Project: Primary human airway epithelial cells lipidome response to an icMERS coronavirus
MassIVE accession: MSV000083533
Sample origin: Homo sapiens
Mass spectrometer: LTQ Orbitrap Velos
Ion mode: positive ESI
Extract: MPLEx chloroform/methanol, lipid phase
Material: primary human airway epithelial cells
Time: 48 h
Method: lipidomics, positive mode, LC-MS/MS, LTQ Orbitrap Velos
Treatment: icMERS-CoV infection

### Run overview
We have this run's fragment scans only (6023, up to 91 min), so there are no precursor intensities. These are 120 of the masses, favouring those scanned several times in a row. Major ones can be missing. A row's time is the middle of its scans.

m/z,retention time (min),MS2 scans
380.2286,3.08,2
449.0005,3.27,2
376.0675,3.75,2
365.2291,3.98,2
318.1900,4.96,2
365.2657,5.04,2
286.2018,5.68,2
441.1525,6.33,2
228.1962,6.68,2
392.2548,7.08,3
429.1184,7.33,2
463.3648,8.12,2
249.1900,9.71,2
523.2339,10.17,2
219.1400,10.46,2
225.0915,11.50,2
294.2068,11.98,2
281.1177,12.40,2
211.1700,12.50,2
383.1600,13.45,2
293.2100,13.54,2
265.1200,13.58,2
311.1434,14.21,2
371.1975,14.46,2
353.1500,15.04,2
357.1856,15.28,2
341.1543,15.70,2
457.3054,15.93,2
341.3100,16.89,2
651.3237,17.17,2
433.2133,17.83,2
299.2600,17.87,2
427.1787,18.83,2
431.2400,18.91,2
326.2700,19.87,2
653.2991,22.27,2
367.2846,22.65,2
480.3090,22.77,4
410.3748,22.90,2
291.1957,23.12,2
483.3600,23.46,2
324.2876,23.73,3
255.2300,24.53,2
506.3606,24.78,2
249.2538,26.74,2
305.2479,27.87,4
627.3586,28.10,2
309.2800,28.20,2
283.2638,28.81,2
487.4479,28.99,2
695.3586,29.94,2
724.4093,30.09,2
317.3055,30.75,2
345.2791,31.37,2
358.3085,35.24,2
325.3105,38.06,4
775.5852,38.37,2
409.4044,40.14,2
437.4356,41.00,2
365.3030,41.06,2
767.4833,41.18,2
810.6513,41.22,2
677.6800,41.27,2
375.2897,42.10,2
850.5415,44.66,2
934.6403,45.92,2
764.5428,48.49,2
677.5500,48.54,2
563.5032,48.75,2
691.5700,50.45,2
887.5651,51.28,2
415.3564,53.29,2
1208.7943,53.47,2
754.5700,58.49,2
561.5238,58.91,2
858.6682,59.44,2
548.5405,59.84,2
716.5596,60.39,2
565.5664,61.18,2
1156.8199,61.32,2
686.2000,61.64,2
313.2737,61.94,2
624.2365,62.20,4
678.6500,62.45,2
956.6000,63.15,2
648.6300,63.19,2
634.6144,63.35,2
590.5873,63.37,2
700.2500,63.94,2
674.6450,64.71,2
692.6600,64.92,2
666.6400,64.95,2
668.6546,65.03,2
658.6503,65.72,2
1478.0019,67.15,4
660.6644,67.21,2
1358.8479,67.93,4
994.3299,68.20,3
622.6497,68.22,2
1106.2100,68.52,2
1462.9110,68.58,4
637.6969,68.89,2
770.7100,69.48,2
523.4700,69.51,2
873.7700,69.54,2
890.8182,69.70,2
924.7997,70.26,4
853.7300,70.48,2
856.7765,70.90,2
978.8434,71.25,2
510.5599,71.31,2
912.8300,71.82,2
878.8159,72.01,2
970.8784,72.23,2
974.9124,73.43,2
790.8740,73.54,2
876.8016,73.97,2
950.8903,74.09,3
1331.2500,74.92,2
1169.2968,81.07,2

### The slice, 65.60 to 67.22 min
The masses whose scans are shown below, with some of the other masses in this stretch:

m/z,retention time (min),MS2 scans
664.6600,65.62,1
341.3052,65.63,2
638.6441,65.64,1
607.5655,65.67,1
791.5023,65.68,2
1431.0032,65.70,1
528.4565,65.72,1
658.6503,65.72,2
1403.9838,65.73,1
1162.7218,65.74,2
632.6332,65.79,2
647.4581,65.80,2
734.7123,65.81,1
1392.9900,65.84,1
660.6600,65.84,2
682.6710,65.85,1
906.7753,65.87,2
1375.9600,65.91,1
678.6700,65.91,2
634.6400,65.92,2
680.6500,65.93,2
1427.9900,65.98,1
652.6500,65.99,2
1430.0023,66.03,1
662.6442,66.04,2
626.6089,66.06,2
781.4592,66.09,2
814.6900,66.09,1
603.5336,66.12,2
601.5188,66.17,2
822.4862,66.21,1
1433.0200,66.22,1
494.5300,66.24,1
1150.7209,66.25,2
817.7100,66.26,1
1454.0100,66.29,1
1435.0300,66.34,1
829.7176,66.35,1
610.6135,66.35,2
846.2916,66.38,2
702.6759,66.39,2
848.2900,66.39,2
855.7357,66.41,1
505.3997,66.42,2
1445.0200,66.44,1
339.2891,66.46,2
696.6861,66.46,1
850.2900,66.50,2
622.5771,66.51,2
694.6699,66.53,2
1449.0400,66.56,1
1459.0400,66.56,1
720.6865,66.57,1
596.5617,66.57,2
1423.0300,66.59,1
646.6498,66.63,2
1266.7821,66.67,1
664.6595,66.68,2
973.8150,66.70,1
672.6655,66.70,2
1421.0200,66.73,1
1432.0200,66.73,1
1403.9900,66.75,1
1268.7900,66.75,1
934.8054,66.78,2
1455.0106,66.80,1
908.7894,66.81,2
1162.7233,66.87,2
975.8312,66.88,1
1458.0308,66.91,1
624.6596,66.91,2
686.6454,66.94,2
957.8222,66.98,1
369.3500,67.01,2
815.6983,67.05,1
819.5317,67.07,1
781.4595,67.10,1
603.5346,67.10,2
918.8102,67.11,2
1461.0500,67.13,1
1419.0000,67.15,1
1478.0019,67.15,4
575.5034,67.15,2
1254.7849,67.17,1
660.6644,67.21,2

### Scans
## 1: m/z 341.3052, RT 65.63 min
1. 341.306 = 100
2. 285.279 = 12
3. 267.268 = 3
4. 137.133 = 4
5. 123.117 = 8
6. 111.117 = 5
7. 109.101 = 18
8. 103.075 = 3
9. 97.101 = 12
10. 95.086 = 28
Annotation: Composition C21H41O3+; not identified further. Class: Glycerolipids. Possibly formed in the source.
Peaks: 341.306: C21H41O3+ precursor; 285.279: C18H37O2+ (C3H4O lost); 267.268: C18H35O+ (C3H6O2 lost); 137.133: C10H17+; 123.117: C9H15+; 111.117: C8H15+; 109.101: C8H13+; 103.075: C5H11O2+; 97.101: C7H13+; 95.086: C7H11+

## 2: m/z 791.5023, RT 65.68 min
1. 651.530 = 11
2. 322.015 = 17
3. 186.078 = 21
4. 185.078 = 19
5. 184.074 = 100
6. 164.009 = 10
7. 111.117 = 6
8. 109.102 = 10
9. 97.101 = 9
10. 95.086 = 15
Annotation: By mass alone: 111.117 C8H15+, 109.102 C8H13+, 97.101 C7H13+, 95.086 C7H11+. Formula: undetermined. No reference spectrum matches.

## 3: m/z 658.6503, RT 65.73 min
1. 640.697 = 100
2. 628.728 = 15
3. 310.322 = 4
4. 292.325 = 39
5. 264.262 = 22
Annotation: Composition C44H84NO2+; not identified further. A better scan would help confirm this. Much of the strong signal is not assigned to this ion.

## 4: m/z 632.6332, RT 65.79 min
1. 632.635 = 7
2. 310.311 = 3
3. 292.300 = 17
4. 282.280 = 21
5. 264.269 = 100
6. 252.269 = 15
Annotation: [M+H-H2O]+ of Cer 18:1;O2/24:0, C42H83NO3 (rule-based lipid annotation).
Peaks: 632.635: C42H82NO2+ precursor; 292.300: C20H38N+; 282.280: C18H36NO+; 264.269: C18H34N+; 252.269: C17H34N+

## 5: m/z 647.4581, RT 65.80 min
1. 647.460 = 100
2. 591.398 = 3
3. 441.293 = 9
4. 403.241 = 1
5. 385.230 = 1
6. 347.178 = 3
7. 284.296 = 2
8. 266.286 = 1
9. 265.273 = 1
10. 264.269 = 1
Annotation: C42H64O3P+; most likely C42H63O3P as [M+H]+. No structure assigned. Class: Benzene and substituted derivatives.
Ranked candidates for C42H63O3P [M+H]+: Irgafos 168, CC(C)(C)c1ccc(OP(Oc2ccc(C(C)(C)C)cc2C(C)(C)C)Oc2ccc(C(C)(C)C)cc2C(C)(C)C)c(C(C)(C)C)c1 0.41; tris(3,5-ditert-butylphenyl) phosphite, CC(C)(C)c1cc(OP(Oc2cc(C(C)(C)C)cc(C(C)(C)C)c2)Oc2cc(C(C)(C)C)cc(C(C)(C)C)c2)cc(C(C)(C)C)c1 0.03; other 0.56
Peaks: 647.460: C42H64O3P+ precursor; 591.398: C38H56O3P+ (C4H8 lost); 403.241: C24H36O3P+; 347.178: C20H28O3P+

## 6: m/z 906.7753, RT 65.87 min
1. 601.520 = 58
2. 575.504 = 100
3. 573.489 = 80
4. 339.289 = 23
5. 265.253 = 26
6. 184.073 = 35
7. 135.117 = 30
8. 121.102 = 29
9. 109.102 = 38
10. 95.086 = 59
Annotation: By mass alone: 135.117 C10H15+, 121.102 C9H13+, 109.102 C8H13+, 95.086 C7H11+. Formula: undetermined. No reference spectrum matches.

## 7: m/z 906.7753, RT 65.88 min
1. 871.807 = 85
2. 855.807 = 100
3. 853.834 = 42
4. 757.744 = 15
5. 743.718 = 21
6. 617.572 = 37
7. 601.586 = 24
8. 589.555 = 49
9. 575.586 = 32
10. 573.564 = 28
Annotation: Ion formula probably C55H104NO8+. A better scan would help confirm this. Much of the strong signal is not assigned to this ion.

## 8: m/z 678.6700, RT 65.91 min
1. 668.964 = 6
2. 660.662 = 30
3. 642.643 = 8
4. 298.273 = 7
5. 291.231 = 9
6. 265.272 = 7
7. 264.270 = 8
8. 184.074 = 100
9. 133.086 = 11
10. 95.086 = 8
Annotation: Precursor loses H2O to 660.662. By mass alone: 133.086 C6H13O3+, 95.086 C7H11+. Formula: undetermined. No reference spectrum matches.

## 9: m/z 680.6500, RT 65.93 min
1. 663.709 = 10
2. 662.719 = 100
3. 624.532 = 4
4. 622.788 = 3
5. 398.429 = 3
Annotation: Reads as inorganic or metal-containing ion.

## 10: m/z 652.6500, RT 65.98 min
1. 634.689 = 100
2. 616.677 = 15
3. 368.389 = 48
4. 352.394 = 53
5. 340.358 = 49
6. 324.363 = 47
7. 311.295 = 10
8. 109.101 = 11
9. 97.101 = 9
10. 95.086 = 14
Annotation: Precursor loses HCl to 616.677. By mass alone: 109.101 C8H13+, 97.101 C7H13+, 95.086 C7H11+. Formula: undetermined. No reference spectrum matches.

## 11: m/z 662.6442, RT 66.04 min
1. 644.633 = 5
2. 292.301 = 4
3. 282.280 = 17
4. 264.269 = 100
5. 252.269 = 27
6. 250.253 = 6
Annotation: ceramide; Cer 18:1;O2/25:1; C43H83NO3; [M+H]+.
Peaks: 644.633: C43H82NO2+ (H2O lost); 292.301: C20H38N+; 282.280: C18H36NO+; 264.269: C18H34N+; 252.269: C17H34N+; 250.253: C17H32N+

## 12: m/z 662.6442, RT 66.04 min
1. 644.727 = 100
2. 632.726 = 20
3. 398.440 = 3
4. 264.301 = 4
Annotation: Composition C43H84NO3+; not identified further. A better scan would help confirm this. Much of the strong signal is not assigned to this ion.

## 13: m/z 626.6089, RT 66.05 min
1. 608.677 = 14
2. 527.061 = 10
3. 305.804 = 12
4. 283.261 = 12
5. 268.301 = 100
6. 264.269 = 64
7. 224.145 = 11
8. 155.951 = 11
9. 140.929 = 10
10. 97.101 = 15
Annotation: Ion formula probably C39H80NO4+.
Peaks: 268.301: C18H38N+; 264.269: C18H34N+; 97.101: C7H13+

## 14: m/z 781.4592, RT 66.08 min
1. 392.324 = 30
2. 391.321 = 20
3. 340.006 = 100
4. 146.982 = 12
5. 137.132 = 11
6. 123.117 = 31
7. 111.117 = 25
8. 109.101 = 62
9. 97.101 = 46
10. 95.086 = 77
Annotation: By mass alone: 137.132 C10H17+, 123.117 C9H15+, 111.117 C8H15+, 109.101 C8H13+, 97.101 C7H13+, 95.086 C7H11+. Formula: undetermined. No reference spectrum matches.

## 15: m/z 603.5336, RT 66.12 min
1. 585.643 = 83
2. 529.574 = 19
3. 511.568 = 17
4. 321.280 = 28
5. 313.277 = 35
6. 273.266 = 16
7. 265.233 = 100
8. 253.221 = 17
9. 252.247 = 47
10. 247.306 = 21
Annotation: Composition C39H71O4+; not identified further. A better scan would help confirm this.

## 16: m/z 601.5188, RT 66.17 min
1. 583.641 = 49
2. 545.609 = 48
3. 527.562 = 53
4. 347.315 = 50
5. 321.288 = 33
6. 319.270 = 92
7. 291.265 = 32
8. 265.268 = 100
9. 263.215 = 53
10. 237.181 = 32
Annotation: Ion formula probably C39H69O4+. A better scan would help confirm this.

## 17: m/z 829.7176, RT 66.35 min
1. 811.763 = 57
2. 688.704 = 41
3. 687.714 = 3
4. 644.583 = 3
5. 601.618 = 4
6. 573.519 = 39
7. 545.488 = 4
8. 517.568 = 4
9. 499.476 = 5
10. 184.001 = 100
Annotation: Tentatively the lipid PE-Cer 46:1;O2 (C48H97N2O6P, [M+H]+).
Peaks: 184.001: C3H7NO6P+

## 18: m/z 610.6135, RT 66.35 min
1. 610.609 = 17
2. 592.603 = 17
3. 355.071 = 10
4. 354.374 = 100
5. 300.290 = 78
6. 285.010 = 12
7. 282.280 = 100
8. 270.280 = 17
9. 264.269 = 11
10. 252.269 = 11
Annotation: Lipid Cer 39:0;O2 (C39H79NO3, [M+H]+); chains and positions are not fixed.
Peaks: 610.609: C39H80NO3+ precursor; 592.603: C39H78NO2+ (H2O lost); 354.374: C23H48NO+; 300.290: C18H38NO2+; 282.280: C18H36NO+; 270.280: C17H36NO+; 264.269: C18H34N+; 252.269: C17H34N+

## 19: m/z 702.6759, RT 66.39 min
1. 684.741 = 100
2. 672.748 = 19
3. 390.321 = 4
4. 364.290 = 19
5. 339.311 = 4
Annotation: Composition C46H88NO3+; not identified further. A better scan would help confirm this. Much of the strong signal is not assigned to this ion.

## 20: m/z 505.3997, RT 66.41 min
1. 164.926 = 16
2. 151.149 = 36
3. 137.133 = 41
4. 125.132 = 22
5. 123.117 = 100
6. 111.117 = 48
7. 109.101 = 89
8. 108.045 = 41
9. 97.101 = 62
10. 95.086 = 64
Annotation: Ranked ion formulas (unconfirmed): C30H53N2O4+, score 0.81. If right, neutral C30H52N2O4, [M+H]+. If C30H53N2O4+: assigned ions: 151.149 C11H19+, 137.133 C10H17+, 125.132 C9H17+, 123.117 C9H15+, 111.117 C8H15+, 109.101 C8H13+, 108.045 C6H6NO+, 97.101 C7H13+, 95.086 C7H11+. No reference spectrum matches.

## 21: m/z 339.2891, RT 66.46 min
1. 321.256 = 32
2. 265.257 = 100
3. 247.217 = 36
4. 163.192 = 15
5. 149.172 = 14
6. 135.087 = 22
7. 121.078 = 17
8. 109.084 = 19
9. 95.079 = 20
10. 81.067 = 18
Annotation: Ion formula probably C21H39O3+. A better scan would help confirm this. Much of the strong signal is not assigned to this ion.

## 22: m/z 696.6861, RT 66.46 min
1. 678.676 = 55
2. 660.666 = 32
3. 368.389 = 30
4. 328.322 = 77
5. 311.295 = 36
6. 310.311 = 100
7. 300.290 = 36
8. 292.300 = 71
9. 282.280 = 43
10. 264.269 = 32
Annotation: Composition C44H90NO4+; not identified further. Class: Sphingolipids.
Peaks: 678.676: C44H88NO3+ (H2O lost); 660.666: C44H86NO2+ (2 H2O lost); 368.389: C24H50NO+; 328.322: C20H42NO2+; 311.295: C20H39O2+; 310.311: C20H40NO+; 300.290: C18H38NO2+; 292.300: C20H38N+; 282.280: C18H36NO+; 264.269: C18H34N+

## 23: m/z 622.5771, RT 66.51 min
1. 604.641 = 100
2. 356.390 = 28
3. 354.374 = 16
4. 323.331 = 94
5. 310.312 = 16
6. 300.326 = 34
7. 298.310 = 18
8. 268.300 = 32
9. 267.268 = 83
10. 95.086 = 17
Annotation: Ion formula probably C39H76NO4+.
Peaks: 356.390: C23H50NO+; 354.374: C23H48NO+; 323.331: C22H43O+; 310.312: C20H40NO+; 300.326: C19H42NO+; 298.310: C19H40NO+; 268.300: C18H38N+; 267.268: C18H35O+; 95.086: C7H11+

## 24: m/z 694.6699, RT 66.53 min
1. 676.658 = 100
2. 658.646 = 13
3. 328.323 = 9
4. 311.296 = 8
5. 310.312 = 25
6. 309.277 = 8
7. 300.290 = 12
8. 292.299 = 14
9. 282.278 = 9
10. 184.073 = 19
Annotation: C44H88NO4+; most likely C44H87NO4 as [M+H]+. No structure assigned. Class: Sphingolipids.
Peaks: 676.658: C44H86NO3+ (H2O lost); 328.323: C20H42NO2+; 311.296: C20H39O2+; 310.312: C20H40NO+; 300.290: C18H38NO2+; 292.299: C20H38N+

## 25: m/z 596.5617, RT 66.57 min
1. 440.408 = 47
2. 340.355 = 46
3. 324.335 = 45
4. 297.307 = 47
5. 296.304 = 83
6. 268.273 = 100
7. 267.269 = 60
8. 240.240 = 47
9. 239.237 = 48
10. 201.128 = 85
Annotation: Ion formula probably C37H74NO4+.

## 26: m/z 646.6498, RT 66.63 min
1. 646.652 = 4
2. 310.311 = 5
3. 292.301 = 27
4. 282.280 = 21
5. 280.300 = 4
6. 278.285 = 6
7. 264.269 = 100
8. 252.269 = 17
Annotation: Level 3: Cer 18:1;O2/25:0 | C43H85NO3 | [M+H-H2O]+.
Peaks: 646.652: C43H84NO2+ precursor; 310.311: C20H40NO+; 292.301: C20H38N+; 282.280: C18H36NO+; 278.285: C19H36N+; 264.269: C18H34N+; 252.269: C17H34N+

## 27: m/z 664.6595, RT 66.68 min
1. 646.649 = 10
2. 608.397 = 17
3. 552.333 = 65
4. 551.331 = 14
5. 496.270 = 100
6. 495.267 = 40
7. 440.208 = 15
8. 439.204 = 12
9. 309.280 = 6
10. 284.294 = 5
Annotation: Ion formula probably C43H86NO3+. Much of the strong signal is not assigned to this ion.

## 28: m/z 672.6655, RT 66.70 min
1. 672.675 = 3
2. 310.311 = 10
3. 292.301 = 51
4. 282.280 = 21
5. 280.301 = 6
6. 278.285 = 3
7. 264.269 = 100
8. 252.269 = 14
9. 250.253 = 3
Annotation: Level 3: Cer 45:2;O2 | C45H87NO3 | [M+H-H2O]+.
Peaks: 310.311: C20H40NO+; 292.301: C20H38N+; 282.280: C18H36NO+; 280.301: C19H38N+; 264.269: C18H34N+; 252.269: C17H34N+

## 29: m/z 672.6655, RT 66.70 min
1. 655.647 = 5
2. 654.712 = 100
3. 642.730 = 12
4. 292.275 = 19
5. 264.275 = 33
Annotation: Ion formula probably C45H86NO2+. Much of the strong signal is not assigned to this ion.

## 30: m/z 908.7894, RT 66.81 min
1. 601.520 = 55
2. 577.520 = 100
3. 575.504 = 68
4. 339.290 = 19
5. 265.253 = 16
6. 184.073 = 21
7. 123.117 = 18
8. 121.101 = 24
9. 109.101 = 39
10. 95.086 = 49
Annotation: Ion formula probably C55H106NO8+.
Peaks: 577.520: C37H69O4+; 575.504: C37H67O4+; 339.290: C21H39O3+; 265.253: C18H33O+; 123.117: C9H15+; 121.101: C9H13+; 109.101: C8H13+; 95.086: C7H11+

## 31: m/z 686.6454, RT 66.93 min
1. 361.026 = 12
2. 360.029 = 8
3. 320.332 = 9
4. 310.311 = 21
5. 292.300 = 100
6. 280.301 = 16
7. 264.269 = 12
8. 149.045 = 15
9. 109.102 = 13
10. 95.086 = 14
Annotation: Probably Cer 45:4;O2, C45H83NO3, as [M+H]+.
Peaks: 320.332: C22H42N+; 310.311: C20H40NO+; 292.300: C20H38N+; 280.301: C19H38N+; 264.269: C18H34N+; 109.102: C8H13+; 95.086: C7H11+

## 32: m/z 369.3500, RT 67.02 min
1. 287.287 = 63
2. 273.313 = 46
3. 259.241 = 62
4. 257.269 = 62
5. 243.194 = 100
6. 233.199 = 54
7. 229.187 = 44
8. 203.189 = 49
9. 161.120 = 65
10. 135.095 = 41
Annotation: Composition C27H45+; not identified further. A better scan would help confirm this. Much of the strong signal is not assigned to this ion.

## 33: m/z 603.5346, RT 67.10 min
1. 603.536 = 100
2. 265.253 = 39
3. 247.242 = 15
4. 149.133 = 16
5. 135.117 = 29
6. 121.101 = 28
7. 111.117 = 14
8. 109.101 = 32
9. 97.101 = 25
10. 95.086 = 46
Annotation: C39H71O4+; most likely C39H72O5 as [M+H-H2O]+. No structure assigned. Class: Glycerolipids.
Peaks: 603.536: C39H71O4+ precursor; 265.253: C18H33O+; 247.242: C18H31+; 149.133: C11H17+; 135.117: C10H15+; 121.101: C9H13+; 111.117: C8H15+; 109.101: C8H13+; 97.101: C7H13+; 95.086: C7H11+

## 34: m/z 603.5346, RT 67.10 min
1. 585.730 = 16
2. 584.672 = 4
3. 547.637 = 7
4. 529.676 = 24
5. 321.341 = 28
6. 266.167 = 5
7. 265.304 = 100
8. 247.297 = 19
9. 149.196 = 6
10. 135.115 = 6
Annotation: Ion formula probably C39H71O4+.

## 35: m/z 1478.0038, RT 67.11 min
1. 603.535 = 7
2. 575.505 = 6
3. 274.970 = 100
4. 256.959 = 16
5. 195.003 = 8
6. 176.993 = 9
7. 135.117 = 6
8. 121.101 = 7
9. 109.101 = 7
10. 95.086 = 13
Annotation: Tentatively the lipid CL 72:5 (C81H148O17P2, [M+Na]+). A better scan would help confirm this.
Peaks: 274.970: C3H10NaO9P2+; 256.959: C3H8NaO8P2+; 195.003: C3H9NaO6P+; 176.993: C3H7NaO5P+; 135.117: C10H15+; 121.101: C9H13+; 109.101: C8H13+; 95.086: C7H11+

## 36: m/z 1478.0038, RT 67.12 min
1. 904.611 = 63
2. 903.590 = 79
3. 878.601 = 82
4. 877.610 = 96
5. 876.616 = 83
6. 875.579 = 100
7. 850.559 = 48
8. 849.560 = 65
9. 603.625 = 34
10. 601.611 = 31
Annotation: Ion formula probably C81H148NaO17P2+. A better scan would help confirm this. Much of the strong signal is not assigned to this ion.

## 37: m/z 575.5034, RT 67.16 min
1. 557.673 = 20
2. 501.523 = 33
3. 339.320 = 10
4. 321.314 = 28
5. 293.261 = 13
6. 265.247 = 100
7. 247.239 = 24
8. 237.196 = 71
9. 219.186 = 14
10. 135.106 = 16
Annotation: Ion formula probably C37H67O4+.

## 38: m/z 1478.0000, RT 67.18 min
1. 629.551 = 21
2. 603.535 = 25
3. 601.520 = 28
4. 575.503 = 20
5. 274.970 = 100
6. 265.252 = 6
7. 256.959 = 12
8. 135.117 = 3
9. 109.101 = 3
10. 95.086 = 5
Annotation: Tentatively the lipid CL 72:5 (C81H148O17P2, [M+Na]+).
Peaks: 274.970: C3H10NaO9P2+; 265.252: C18H33O+; 256.959: C3H8NaO8P2+; 95.086: C7H11+

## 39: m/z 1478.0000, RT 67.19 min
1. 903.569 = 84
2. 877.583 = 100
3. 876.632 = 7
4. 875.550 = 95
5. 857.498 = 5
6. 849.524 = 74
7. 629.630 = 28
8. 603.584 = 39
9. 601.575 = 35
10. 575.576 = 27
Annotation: Ion formula probably C81H148NaO17P2+. A better scan would help confirm this. Much of the strong signal is not assigned to this ion.

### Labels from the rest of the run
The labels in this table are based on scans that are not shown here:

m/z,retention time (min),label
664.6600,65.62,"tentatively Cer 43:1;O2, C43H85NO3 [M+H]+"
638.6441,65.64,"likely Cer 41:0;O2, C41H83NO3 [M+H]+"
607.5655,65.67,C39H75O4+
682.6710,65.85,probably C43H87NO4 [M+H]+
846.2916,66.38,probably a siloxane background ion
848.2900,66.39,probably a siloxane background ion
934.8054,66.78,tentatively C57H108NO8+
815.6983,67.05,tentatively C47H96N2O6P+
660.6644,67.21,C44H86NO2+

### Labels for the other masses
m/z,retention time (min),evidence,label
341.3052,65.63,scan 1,C21H41O3+
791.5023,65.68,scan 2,unknown
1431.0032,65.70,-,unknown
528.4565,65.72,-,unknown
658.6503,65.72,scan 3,probably C44H84NO2+ (the spectrum may be mixed)
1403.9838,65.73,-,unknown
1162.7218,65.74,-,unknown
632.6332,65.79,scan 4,"Cer 18:1;O2/24:0, C42H83NO3 [M+H-H2O]+"
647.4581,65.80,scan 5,probably C42H63O3P [M+H]+
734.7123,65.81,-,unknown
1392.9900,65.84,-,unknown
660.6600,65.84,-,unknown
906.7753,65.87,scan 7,tentatively C55H104NO8+ (the spectrum may be mixed)
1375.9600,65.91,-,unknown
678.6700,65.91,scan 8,unknown
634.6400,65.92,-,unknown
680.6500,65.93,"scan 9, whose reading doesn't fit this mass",unknown
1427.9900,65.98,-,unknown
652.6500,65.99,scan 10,unknown
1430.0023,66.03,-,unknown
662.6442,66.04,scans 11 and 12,"Cer 18:1;O2/25:1, C43H83NO3 [M+H]+"
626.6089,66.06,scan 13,tentatively C39H80NO4+
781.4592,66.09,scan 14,unknown
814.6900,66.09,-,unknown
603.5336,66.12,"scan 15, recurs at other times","probably C39H71O4+ (perhaps background, or a peak's tail)"
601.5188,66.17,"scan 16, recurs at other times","tentatively C39H69O4+ (perhaps background, or a peak's tail)"
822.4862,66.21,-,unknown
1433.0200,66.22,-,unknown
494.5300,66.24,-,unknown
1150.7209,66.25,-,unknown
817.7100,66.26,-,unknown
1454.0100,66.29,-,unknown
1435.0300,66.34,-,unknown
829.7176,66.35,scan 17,"tentatively PE-Cer 46:1;O2, C48H97N2O6P [M+H]+"
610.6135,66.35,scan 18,"Cer 39:0;O2, C39H79NO3 [M+H]+"
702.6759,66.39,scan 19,probably C46H88NO3+ (the spectrum may be mixed)
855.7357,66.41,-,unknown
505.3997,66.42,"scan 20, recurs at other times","unknown (perhaps background, or a peak's tail)"
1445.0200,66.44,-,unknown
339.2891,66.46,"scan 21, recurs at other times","tentatively C21H39O3+ (the spectrum may be mixed) (perhaps background, or a peak's tail)"
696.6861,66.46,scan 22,C44H90NO4+
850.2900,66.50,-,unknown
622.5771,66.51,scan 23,tentatively C39H76NO4+
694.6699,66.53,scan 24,probably C44H87NO4 [M+H]+
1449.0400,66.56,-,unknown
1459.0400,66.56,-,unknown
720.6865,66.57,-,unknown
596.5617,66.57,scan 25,tentatively C37H74NO4+
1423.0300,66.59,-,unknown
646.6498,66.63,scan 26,"Cer 18:1;O2/25:0, C43H85NO3 [M+H-H2O]+"
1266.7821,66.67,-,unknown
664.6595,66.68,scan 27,tentatively C43H86NO3+ (the spectrum may be mixed)
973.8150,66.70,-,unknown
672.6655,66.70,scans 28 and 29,"Cer 45:2;O2, C45H87NO3 [M+H-H2O]+"
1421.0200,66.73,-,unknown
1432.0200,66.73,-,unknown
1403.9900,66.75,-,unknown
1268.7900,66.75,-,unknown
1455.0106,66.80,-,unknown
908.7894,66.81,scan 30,tentatively C55H106NO8+
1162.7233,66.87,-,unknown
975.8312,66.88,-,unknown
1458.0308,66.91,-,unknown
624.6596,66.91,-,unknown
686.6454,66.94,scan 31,"likely Cer 45:4;O2, C45H83NO3 [M+H]+"
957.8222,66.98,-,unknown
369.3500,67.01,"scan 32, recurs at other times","probably C27H45+ (the spectrum may be mixed) (perhaps background, or a peak's tail)"
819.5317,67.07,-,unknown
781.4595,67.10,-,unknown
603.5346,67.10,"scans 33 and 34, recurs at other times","probably C39H72O5 [M+H-H2O]+ (perhaps background, or a peak's tail)"
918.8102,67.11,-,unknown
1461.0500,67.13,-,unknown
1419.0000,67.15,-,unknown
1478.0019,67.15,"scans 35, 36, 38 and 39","tentatively CL 72:5, C81H148O17P2 [M+Na]+"
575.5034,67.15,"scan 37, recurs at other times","tentatively C37H67O4+ (perhaps background, or a peak's tail)"
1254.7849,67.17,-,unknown